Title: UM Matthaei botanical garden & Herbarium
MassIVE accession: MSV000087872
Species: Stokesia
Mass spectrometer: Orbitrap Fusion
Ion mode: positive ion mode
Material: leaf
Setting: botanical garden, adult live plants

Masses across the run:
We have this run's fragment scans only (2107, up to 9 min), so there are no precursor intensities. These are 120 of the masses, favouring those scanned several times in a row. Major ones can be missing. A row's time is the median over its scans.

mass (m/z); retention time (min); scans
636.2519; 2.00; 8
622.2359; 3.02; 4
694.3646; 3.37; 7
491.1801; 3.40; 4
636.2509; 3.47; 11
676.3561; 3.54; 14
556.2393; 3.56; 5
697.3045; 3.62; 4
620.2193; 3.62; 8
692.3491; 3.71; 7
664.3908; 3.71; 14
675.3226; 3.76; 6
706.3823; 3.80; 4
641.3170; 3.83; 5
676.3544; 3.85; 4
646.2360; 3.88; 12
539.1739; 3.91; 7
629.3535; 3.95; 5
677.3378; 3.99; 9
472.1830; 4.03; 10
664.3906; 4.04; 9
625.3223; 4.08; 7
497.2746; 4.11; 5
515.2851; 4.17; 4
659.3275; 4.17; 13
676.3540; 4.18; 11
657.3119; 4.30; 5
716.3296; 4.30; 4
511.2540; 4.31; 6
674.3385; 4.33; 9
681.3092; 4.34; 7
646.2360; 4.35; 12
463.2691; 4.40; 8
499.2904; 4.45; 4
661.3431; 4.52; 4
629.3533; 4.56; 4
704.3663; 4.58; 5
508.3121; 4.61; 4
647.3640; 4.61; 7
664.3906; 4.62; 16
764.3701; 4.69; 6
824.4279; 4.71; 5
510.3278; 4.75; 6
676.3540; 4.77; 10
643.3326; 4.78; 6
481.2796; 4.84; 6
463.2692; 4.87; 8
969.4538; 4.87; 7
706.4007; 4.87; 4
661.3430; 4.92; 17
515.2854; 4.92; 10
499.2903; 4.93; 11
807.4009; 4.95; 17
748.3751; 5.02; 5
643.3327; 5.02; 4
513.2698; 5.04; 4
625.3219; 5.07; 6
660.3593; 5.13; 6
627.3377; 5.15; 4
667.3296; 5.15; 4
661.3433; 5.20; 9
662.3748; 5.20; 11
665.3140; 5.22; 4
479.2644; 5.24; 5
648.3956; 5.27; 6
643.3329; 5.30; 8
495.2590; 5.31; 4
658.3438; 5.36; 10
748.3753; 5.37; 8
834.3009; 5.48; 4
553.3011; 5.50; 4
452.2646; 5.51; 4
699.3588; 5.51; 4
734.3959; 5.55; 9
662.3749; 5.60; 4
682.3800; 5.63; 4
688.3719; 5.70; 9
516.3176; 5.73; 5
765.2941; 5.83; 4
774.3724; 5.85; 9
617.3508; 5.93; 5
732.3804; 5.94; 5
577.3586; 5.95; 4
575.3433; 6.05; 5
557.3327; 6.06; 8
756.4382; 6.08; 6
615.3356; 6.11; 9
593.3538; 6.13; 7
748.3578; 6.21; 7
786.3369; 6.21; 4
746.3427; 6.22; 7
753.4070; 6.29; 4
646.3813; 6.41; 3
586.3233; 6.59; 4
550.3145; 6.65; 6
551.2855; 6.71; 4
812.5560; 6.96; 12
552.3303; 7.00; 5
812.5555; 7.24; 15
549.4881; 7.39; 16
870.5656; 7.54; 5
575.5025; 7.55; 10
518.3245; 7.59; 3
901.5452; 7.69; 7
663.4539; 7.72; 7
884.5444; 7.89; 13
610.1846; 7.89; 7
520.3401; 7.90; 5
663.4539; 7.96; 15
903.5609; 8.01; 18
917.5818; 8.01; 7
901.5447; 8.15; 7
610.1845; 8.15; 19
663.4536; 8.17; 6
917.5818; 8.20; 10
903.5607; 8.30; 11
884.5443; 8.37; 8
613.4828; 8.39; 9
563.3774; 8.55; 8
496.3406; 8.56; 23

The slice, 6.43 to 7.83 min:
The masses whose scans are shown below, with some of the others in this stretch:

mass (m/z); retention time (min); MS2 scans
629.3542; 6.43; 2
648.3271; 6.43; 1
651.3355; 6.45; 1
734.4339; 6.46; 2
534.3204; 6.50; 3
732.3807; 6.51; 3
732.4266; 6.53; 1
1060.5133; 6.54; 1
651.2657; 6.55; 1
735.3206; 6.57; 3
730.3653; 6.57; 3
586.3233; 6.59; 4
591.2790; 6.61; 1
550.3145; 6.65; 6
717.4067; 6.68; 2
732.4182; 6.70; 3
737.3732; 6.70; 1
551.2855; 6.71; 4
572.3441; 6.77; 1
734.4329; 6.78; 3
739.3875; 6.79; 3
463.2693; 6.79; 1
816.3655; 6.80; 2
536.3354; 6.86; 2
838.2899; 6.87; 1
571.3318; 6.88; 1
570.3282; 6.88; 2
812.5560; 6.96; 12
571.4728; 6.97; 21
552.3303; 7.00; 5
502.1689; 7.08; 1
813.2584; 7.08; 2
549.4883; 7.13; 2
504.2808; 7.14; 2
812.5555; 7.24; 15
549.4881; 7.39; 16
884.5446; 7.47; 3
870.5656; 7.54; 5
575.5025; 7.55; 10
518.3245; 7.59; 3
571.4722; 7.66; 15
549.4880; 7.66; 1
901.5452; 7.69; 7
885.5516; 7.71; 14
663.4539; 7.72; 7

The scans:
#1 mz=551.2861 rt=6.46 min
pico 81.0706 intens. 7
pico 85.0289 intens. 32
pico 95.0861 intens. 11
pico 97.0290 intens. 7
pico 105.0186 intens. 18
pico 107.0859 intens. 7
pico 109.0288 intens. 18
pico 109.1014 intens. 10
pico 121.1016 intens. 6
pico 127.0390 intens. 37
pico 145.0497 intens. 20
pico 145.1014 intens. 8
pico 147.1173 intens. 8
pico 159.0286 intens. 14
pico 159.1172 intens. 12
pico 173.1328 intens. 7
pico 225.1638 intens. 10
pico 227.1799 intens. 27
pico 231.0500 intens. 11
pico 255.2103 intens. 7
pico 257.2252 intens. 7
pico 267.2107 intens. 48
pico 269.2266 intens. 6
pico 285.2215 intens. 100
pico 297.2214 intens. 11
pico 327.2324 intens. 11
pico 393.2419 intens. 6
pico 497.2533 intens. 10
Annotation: Ion formula C29H43O10+; adduct and structure open.
Annotated peaks: m/z 81.0706 C6H9+ | m/z 85.0289 C4H5O2+ | m/z 95.0861 C7H11+ | m/z 97.0290 C5H5O2+ | m/z 105.0186 C3H5O4+ | m/z 107.0859 C8H11+ | m/z 109.0288 C6H5O2+ | m/z 109.1014 C8H13+ | m/z 121.1016 C9H13+ | m/z 127.0390 C6H7O3+ | m/z 145.0497 C6H9O4+ | m/z 145.1014 C11H13+ | m/z 147.1173 C11H15+ | m/z 159.0286 C6H7O5+ | m/z 159.1172 C12H15+ | m/z 173.1328 C13H17+ | m/z 225.1638 C17H21+ | m/z 227.1799 C17H23+ | m/z 231.0500 C9H11O7+ | m/z 255.2103 C19H27+ | m/z 267.2107 C20H27+ | m/z 269.2266 C20H29+ | m/z 285.2215 C20H29O+ | m/z 297.2214 C21H29O+ | m/z 327.2324 C22H31O2+ | m/z 393.2419 C26H33O3+ | m/z 497.2533 C29H37O7+ (loss of 3 H2O)

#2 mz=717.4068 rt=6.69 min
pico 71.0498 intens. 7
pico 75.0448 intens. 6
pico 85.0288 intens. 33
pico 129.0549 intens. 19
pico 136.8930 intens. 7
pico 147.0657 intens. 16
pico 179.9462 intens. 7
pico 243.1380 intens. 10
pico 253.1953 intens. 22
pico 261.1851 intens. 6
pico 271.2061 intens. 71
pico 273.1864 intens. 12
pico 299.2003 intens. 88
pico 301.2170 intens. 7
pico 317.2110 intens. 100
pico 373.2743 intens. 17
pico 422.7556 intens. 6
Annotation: Formula candidates: C36H61O14+, score 0.65. If right, neutral C36H60O14, [M+H]+. Under C36H61O14+: assigned product ions: 373.2743 C24H37O3+, 317.2110 C20H29O3+, 301.2170 C20H29O2+, 299.2003 C20H27O2+, 273.1864 C18H25O2+, 271.2061 C19H27O+, 261.1851 C17H25O2+, 253.1953 C19H25+, 243.1380 C16H19O2+, 147.0657 C6H11O4+, 129.0549 C6H9O3+, 85.0288 C4H5O2+, 75.0448 C3H7O2+, 71.0498 C4H7O+. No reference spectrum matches.

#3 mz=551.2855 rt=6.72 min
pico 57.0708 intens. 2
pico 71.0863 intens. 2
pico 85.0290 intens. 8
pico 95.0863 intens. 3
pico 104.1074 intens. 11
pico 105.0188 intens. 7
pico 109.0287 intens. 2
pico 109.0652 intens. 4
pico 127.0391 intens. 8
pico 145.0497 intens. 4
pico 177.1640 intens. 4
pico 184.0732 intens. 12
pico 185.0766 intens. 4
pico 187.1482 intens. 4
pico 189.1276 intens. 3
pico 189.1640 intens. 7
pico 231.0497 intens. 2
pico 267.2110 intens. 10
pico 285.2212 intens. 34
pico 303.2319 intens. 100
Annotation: Likely formula C29H42O10 ([M+H]+, ion C29H43O10+). Class: Prenol lipids.
Annotated peaks: m/z 85.0290 C4H5O2+ | m/z 105.0188 C3H5O4+ | m/z 127.0391 C6H7O3+ | m/z 177.1640 C13H21+ | m/z 189.1640 C14H21+ | m/z 267.2110 C20H27+ | m/z 285.2212 C20H29O+ | m/z 303.2319 C20H31O2+

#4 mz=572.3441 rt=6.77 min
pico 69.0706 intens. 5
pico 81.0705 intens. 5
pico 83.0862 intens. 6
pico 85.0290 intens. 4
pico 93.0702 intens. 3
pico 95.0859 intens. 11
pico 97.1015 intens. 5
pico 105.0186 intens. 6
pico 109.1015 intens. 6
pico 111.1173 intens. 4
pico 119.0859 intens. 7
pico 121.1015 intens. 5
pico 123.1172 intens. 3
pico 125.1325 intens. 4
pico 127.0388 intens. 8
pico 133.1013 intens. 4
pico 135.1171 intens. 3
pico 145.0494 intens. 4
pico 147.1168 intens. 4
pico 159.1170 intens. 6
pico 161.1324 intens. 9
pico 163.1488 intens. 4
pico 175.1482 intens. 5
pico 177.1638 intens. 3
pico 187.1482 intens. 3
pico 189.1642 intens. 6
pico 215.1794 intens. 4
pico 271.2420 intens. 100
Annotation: Likely formula C29H46O10 ([M+NH4]+, ion C29H50NO10+). Class: Prenol lipids.
Annotated peaks: m/z 69.0706 C5H9+ | m/z 81.0705 C6H9+ | m/z 83.0862 C6H11+ | m/z 95.0859 C7H11+ | m/z 97.1015 C7H13+ | m/z 105.0186 C3H5O4+ | m/z 109.1015 C8H13+ | m/z 111.1173 C8H15+ | m/z 119.0859 C9H11+ | m/z 121.1015 C9H13+ | m/z 125.1325 C9H17+ | m/z 127.0388 C6H7O3+ | m/z 133.1013 C10H13+ | m/z 147.1168 C11H15+ | m/z 159.1170 C12H15+ | m/z 161.1324 C12H17+ | m/z 175.1482 C13H19+ | m/z 189.1642 C14H21+ | m/z 215.1794 C16H23+ | m/z 271.2420 C20H31+

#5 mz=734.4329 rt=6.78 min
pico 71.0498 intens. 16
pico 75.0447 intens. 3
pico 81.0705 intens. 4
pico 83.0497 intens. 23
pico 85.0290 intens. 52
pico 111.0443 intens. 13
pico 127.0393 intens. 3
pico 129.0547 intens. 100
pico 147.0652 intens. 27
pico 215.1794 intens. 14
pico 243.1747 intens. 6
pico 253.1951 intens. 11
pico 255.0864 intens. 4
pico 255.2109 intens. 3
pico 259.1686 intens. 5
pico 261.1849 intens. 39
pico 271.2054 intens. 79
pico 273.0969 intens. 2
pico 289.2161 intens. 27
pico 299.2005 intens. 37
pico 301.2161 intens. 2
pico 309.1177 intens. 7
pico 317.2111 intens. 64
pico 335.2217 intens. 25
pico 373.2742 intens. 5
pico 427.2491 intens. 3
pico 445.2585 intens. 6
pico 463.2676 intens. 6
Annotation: Best ion formula, uncertain: C36H64NO14+.
Annotated peaks: m/z 71.0498 C4H7O+ | m/z 81.0705 C6H9+ | m/z 83.0497 C5H7O+ | m/z 85.0290 C4H5O2+ | m/z 111.0443 C6H7O2+ | m/z 129.0547 C6H9O3+ | m/z 147.0652 C6H11O4+ | m/z 215.1794 C16H23+ | m/z 243.1747 C17H23O+ | m/z 253.1951 C19H25+ | m/z 259.1686 C17H23O2+ | m/z 261.1849 C17H25O2+ | m/z 271.2054 C19H27O+ | m/z 289.2161 C19H29O2+ | m/z 299.2005 C20H27O2+ | m/z 309.1177 C12H21O9+ | m/z 317.2111 C20H29O3+ | m/z 335.2217 C20H31O4+ | m/z 373.2742 C24H37O3+

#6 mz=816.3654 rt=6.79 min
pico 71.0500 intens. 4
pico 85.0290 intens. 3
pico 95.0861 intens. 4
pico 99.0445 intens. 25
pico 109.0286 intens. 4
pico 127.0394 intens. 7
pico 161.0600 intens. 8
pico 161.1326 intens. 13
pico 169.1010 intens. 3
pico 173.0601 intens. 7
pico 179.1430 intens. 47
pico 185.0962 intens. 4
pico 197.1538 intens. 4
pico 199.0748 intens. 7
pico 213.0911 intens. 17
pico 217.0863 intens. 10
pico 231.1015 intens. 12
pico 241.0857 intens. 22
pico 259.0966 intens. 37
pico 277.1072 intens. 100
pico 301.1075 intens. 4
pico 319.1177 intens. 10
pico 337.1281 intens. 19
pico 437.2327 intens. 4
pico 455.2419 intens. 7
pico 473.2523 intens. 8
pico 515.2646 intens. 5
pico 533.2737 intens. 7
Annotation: Fragments with one fitting formula: 161.1326 C12H17+, 127.0394 C6H7O3+, 99.0445 C5H7O2+. No formula scored well. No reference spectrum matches.

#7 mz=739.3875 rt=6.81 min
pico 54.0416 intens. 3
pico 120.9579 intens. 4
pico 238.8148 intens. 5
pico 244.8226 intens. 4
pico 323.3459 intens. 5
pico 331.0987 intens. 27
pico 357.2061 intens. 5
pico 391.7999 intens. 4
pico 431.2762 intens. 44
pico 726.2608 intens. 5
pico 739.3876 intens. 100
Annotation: Likely formula C36H60O14 ([M+Na]+, ion C36H60NaO14+).
Annotated peaks: m/z 331.0987 C12H20NaO9+ | m/z 357.2061 C22H29O4+ | m/z 431.2762 C24H40NaO5+ | m/z 739.3876 C36H60NaO14+ (precursor)

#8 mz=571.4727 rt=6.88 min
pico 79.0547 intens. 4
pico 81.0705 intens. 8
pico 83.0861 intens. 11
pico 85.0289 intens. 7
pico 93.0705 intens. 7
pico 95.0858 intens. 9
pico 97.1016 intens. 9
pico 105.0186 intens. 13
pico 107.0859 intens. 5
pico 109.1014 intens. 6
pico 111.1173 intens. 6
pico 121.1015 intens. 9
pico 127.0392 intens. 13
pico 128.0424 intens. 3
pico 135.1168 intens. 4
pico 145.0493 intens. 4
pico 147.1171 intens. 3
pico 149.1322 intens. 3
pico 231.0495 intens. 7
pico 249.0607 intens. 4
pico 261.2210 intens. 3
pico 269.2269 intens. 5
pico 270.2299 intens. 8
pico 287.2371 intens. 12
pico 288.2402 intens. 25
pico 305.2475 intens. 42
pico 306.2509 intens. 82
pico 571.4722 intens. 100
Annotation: Ion formula C37H63O4+; adduct and structure open. Class: Glycerolipids. A better scan would help confirm this.
Annotated peaks: m/z 79.0547 C6H7+ | m/z 81.0705 C6H9+ | m/z 83.0861 C6H11+ | m/z 85.0289 C4H5O2+ | m/z 93.0705 C7H9+ | m/z 95.0858 C7H11+ | m/z 97.1016 C7H13+ | m/z 105.0186 C3H5O4+ | m/z 107.0859 C8H11+ | m/z 109.1014 C8H13+ | m/z 111.1173 C8H15+ | m/z 121.1015 C9H13+ | m/z 127.0392 C6H7O3+ | m/z 135.1168 C10H15+ | m/z 145.0493 C6H9O4+ | m/z 261.2210 C18H29O+ | m/z 269.2269 C20H29+ | m/z 287.2371 C20H31O+ | m/z 305.2475 C20H33O2+ | m/z 571.4722 C37H63O4+ (precursor)

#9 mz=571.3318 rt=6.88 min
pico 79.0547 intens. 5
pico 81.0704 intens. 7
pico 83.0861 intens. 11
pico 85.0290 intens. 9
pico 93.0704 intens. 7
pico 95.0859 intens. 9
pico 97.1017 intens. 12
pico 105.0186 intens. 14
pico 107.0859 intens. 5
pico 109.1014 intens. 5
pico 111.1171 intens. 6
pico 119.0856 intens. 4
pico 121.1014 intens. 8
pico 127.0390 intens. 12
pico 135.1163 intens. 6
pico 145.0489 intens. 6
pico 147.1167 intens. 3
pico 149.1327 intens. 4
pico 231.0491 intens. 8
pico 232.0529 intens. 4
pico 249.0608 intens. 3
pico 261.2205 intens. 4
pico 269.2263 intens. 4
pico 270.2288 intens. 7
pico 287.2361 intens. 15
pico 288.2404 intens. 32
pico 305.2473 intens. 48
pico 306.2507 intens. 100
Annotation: Best ion formula, uncertain: C29H48NO10+. The selected precursor is its M+1 isotope peak.

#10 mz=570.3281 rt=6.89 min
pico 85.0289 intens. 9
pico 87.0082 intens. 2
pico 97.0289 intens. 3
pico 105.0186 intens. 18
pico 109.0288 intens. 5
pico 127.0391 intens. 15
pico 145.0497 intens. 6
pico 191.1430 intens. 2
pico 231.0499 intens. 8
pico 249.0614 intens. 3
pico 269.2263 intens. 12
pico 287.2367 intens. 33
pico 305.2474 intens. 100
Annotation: Likely formula C29H44O10 ([M+NH4]+, ion C29H48NO10+). Class: Prenol lipids.
Annotated peaks: m/z 85.0289 C4H5O2+ | m/z 105.0186 C3H5O4+ | m/z 109.0288 C6H5O2+ | m/z 127.0391 C6H7O3+ | m/z 145.0497 C6H9O4+ | m/z 231.0499 C9H11O7+ | m/z 269.2263 C20H29+ | m/z 287.2367 C20H31O+ | m/z 305.2474 C20H33O2+

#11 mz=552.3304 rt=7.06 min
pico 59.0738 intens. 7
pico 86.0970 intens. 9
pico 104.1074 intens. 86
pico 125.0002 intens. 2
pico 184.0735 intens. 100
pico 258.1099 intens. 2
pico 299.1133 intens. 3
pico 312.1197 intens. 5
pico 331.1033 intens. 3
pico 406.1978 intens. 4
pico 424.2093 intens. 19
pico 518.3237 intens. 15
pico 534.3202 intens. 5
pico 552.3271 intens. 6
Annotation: Tentatively the lipid LPC 18:2;O2 (C26H50NO9P, [M+H]+).
Annotated peaks: m/z 86.0970 C5H12N+ | m/z 104.1074 C5H14NO+ | m/z 184.0735 C5H15NO4P+ | m/z 312.1197 C11H23NO7P+ | m/z 424.2093 C18H35NO8P+ | m/z 534.3202 C26H49NO8P+ (loss of H2O) | m/z 552.3271 C26H51NO9P+ (precursor)

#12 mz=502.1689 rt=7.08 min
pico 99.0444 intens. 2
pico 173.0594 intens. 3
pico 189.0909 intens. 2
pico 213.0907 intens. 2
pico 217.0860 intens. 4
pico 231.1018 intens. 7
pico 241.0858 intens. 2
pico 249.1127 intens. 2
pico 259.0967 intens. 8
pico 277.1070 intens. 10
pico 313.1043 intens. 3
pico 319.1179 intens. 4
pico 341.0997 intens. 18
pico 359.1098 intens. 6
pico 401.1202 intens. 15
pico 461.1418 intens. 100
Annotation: Formula candidates: C18H33NO13P+, score 0.28. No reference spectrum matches.

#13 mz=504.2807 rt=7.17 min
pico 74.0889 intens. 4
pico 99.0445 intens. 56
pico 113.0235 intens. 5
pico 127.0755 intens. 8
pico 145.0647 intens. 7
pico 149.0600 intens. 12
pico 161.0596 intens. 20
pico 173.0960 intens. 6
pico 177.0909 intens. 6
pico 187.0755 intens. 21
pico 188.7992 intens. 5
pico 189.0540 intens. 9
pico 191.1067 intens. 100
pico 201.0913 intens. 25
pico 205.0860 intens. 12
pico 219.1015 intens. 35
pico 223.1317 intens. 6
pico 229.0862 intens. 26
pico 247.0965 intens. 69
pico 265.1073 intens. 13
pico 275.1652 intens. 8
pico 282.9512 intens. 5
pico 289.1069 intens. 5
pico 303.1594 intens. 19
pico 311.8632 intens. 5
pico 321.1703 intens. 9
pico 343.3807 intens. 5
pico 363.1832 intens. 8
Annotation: Fragments with one fitting formula: 127.0755 C7H11O2+, 113.0235 C5H5O3+, 99.0445 C5H7O2+. No formula scored well. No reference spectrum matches.

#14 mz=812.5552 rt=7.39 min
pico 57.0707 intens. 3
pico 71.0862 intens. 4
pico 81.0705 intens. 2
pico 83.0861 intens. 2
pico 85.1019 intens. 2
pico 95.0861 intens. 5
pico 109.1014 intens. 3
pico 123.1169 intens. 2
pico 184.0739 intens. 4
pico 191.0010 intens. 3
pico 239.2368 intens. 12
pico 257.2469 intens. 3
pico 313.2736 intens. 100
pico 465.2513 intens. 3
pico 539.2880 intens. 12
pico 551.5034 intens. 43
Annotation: The fragments point to sulfoquinovosyldiacylglycerol: SQDG 16:0_16:0, C41H78O12S, [M+NH4]+.
Annotated peaks: m/z 95.0861 C7H11+ | m/z 239.2368 C16H31O+ | m/z 313.2736 C19H37O3+ | m/z 539.2880 C25H47O10S+ | m/z 551.5034 C35H67O4+

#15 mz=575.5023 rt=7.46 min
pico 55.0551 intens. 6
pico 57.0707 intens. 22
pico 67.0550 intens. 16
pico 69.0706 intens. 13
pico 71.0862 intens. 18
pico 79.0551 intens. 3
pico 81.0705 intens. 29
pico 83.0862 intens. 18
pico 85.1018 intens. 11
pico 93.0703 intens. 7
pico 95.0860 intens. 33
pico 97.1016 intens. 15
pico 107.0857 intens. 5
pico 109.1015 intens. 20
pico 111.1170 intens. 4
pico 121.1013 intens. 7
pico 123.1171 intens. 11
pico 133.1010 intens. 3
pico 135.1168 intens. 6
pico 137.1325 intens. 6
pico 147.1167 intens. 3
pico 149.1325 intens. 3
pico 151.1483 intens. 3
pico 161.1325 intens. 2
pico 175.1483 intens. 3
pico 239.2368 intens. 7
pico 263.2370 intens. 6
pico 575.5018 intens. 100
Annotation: Likely formula C37H68O5 ([M+H-H2O]+, ion C37H67O4+). Class: Glycerolipids.
Annotated peaks: m/z 55.0551 C4H7+ | m/z 57.0707 C4H9+ | m/z 67.0550 C5H7+ | m/z 69.0706 C5H9+ | m/z 71.0862 C5H11+ | m/z 79.0551 C6H7+ | m/z 81.0705 C6H9+ | m/z 83.0862 C6H11+ | m/z 85.1018 C6H13+ | m/z 93.0703 C7H9+ | m/z 95.0860 C7H11+ | m/z 97.1016 C7H13+ | m/z 107.0857 C8H11+ | m/z 109.1015 C8H13+ | m/z 111.1170 C8H15+ | m/z 121.1013 C9H13+ | m/z 123.1171 C9H15+ | m/z 133.1010 C10H13+ | m/z 135.1168 C10H15+ | m/z 137.1325 C10H17+ | m/z 147.1167 C11H15+ | m/z 149.1325 C11H17+ | m/z 151.1483 C11H19+ | m/z 161.1325 C12H17+ | m/z 175.1483 C13H19+ | m/z 239.2368 C16H31O+ | m/z 263.2370 C18H31O+ | m/z 575.5018 C37H67O4+ (precursor)

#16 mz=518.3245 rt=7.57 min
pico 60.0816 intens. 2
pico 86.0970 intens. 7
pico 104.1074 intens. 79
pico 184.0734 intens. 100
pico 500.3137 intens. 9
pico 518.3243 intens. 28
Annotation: lysophosphatidylcholine; LPC 18:3; C26H48NO7P; [M+H]+.
Annotated peaks: m/z 86.0970 C5H12N+ | m/z 104.1074 C5H14NO+ | m/z 184.0734 C5H15NO4P+ | m/z 500.3137 C26H47NO6P+ (loss of H2O) | m/z 518.3243 C26H49NO7P+ (precursor)

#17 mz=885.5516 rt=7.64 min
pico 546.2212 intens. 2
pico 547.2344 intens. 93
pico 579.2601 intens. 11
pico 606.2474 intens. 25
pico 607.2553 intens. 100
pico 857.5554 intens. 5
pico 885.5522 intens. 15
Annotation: [M+H]+ of C55H72N4O6; a weak lead is Pheophytin-b, C=Cc1c(C)c2cc3nc(c4c5[nH]c(cc6nc(cc1[nH]2)C(C=O)=C6CC)c(C)c5C(=O)C4C(=O)OC)C(CCC(=O)OCC=C(C)CCCC(C)CCCC(C)CCCC(C)C)C3C or something close to it. Class: Tetrapyrroles and derivatives.
Annotated peaks: m/z 547.2344 C33H31N4O4+ | m/z 579.2601 C34H35N4O5+ | m/z 606.2474 C35H34N4O6+• | m/z 607.2553 C35H35N4O6+ | m/z 857.5554 C54H73N4O5+ (loss of CO) | m/z 885.5522 C55H73N4O6+ (precursor)

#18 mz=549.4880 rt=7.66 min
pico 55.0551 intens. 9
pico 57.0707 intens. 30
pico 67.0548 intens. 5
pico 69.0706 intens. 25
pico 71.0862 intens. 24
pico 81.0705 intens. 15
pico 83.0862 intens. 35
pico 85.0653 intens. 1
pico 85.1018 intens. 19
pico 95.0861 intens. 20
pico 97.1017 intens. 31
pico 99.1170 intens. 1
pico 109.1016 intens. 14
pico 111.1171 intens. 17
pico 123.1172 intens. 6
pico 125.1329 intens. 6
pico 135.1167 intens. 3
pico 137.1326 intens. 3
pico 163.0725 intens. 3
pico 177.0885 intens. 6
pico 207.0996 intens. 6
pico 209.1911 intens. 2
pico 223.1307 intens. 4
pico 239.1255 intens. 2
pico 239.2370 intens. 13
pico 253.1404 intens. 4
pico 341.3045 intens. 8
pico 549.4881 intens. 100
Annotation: Ion formula C35H65O4+; adduct and structure open.
Annotated peaks: m/z 55.0551 C4H7+ | m/z 57.0707 C4H9+ | m/z 67.0548 C5H7+ | m/z 69.0706 C5H9+ | m/z 71.0862 C5H11+ | m/z 81.0705 C6H9+ | m/z 83.0862 C6H11+ | m/z 85.1018 C6H13+ | m/z 95.0861 C7H11+ | m/z 97.1017 C7H13+ | m/z 109.1016 C8H13+ | m/z 111.1171 C8H15+ | m/z 123.1172 C9H15+ | m/z 125.1329 C9H17+ | m/z 135.1167 C10H15+ | m/z 137.1326 C10H17+ | m/z 209.1911 C14H25O+ | m/z 239.2370 C16H31O+ | m/z 341.3045 C21H41O3+ | m/z 549.4881 C35H65O4+ (precursor)

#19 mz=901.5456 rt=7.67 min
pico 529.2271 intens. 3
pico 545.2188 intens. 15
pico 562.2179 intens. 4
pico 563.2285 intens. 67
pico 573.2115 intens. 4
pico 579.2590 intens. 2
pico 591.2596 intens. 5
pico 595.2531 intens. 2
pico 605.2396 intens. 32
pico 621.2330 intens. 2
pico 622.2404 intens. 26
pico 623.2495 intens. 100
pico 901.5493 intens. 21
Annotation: [M+H]+ of C55H72N4O7; a weak lead is C=CC1=C(C)C2=NC1=CC1=NC(=C(CC)C1=CO)C=c1[nH]c3c(c1C)C(=O)C(O)(C(=O)OC)C=3C1=NC(=C2)C(C)C1CCC(=O)OCC=C(C)CCCC(C)CCCC(C)CCCC(C)C or something close to it.
Annotated peaks: m/z 545.2188 C33H29N4O4+ | m/z 563.2285 C33H31N4O5+ | m/z 591.2596 C35H35N4O5+ | m/z 605.2396 C35H33N4O6+ | m/z 622.2404 C35H34N4O7+• | m/z 623.2495 C35H35N4O7+ | m/z 901.5493 C55H73N4O7+ (precursor)

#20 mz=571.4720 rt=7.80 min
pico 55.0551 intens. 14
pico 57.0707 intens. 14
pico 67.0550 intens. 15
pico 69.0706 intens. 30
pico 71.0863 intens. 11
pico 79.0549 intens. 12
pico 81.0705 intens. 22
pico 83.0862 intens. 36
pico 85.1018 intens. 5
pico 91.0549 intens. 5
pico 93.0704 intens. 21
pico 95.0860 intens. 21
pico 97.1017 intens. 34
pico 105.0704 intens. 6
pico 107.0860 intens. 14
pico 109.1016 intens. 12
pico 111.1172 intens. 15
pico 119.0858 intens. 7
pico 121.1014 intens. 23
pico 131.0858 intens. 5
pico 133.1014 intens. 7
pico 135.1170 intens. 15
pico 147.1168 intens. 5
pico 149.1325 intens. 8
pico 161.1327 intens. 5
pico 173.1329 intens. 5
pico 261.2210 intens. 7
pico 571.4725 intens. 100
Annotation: Ion formula C37H63O4+; adduct and structure open. Class: Glycerolipids.
Annotated peaks: m/z 55.0551 C4H7+ | m/z 57.0707 C4H9+ | m/z 67.0550 C5H7+ | m/z 69.0706 C5H9+ | m/z 71.0863 C5H11+ | m/z 79.0549 C6H7+ | m/z 81.0705 C6H9+ | m/z 83.0862 C6H11+ | m/z 85.1018 C6H13+ | m/z 91.0549 C7H7+ | m/z 93.0704 C7H9+ | m/z 95.0860 C7H11+ | m/z 97.1017 C7H13+ | m/z 105.0704 C8H9+ | m/z 107.0860 C8H11+ | m/z 109.1016 C8H13+ | m/z 111.1172 C8H15+ | m/z 119.0858 C9H11+ | m/z 121.1014 C9H13+ | m/z 131.0858 C10H11+ | m/z 133.1014 C10H13+ | m/z 135.1170 C10H15+ | m/z 147.1168 C11H15+ | m/z 149.1325 C11H17+ | m/z 161.1327 C12H17+ | m/z 173.1329 C13H17+ | m/z 261.2210 C18H29O+ | m/z 571.4725 C37H63O4+ (precursor)

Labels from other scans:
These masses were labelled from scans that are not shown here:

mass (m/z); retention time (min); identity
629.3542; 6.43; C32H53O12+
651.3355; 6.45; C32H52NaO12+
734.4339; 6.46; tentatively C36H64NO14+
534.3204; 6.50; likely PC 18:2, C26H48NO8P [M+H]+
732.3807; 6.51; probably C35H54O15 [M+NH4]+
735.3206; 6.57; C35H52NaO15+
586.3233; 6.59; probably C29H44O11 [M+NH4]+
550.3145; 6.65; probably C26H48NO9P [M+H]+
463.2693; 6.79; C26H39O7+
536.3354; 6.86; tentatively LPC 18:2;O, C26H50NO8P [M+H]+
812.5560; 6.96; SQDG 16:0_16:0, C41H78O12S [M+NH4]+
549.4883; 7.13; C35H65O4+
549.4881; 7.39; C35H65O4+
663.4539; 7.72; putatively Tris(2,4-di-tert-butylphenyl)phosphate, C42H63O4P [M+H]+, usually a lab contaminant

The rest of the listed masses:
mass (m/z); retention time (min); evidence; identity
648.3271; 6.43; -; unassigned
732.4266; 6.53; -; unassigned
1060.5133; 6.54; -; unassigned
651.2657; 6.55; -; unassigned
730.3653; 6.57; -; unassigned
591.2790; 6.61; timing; probably [M+Na]+ of the molecule that gives 586.3233 (C29H44O11)
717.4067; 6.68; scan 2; unassigned
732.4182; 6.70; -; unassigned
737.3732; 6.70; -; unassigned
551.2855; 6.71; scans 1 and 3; probably C29H42O10 [M+H]+
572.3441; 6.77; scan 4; probably C29H46O10 [M+NH4]+
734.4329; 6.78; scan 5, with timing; probably [M+NH4]+ of the molecule that gives 739.3875 (C36H60O14)
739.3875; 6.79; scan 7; probably C36H60O14 [M+Na]+
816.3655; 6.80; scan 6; unassigned
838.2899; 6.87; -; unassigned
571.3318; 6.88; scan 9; perhaps an isotope peak of C29H48NO10+
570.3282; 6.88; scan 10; probably C29H44O10 [M+NH4]+
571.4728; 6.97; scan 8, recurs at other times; probably C37H63O4+ (perhaps background, or a peak's tail)
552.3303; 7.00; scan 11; tentatively LPC 18:2;O2, C26H50NO9P [M+H]+
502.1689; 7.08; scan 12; unassigned
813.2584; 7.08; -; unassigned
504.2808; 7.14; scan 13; unassigned
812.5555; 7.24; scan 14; SQDG 16:0_16:0, C41H78O12S [M+NH4]+
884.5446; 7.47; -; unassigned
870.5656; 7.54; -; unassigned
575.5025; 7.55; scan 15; probably C37H68O5 [M+H-H2O]+
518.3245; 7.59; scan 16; LPC 18:3, C26H48NO7P [M+H]+
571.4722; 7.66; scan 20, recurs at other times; C37H63O4+ (perhaps background, or a peak's tail)
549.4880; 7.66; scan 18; C35H65O4+
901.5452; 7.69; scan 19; tentatively C=CC1=C(C)C2=NC1=CC1=NC(=C(CC)C1=CO)C=c1[nH]c3c(c1C)C(=O)C(O)(C(=O)OC)C=3C1=NC(=C2)C(C)C1CCC(=O)OCC=C(C)CCCC(C)CCCC(C)CCCC(C)C or an isomer, C55H72N4O7 [M+H]+
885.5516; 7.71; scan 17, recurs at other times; tentatively Pheophytin-b or an isomer, C55H72N4O6 [M+H]+ (perhaps background, or a peak's tail)

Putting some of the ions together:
- At 6.59 min, 2 masses probably come from one molecule, C29H44O11: 586.3233 [M+NH4]+ and 591.2790 [M+Na]+.
- At 6.79 min, 2 masses probably come from one molecule, C36H60O14: 739.3875 [M+Na]+ and 734.4329 [M+NH4]+.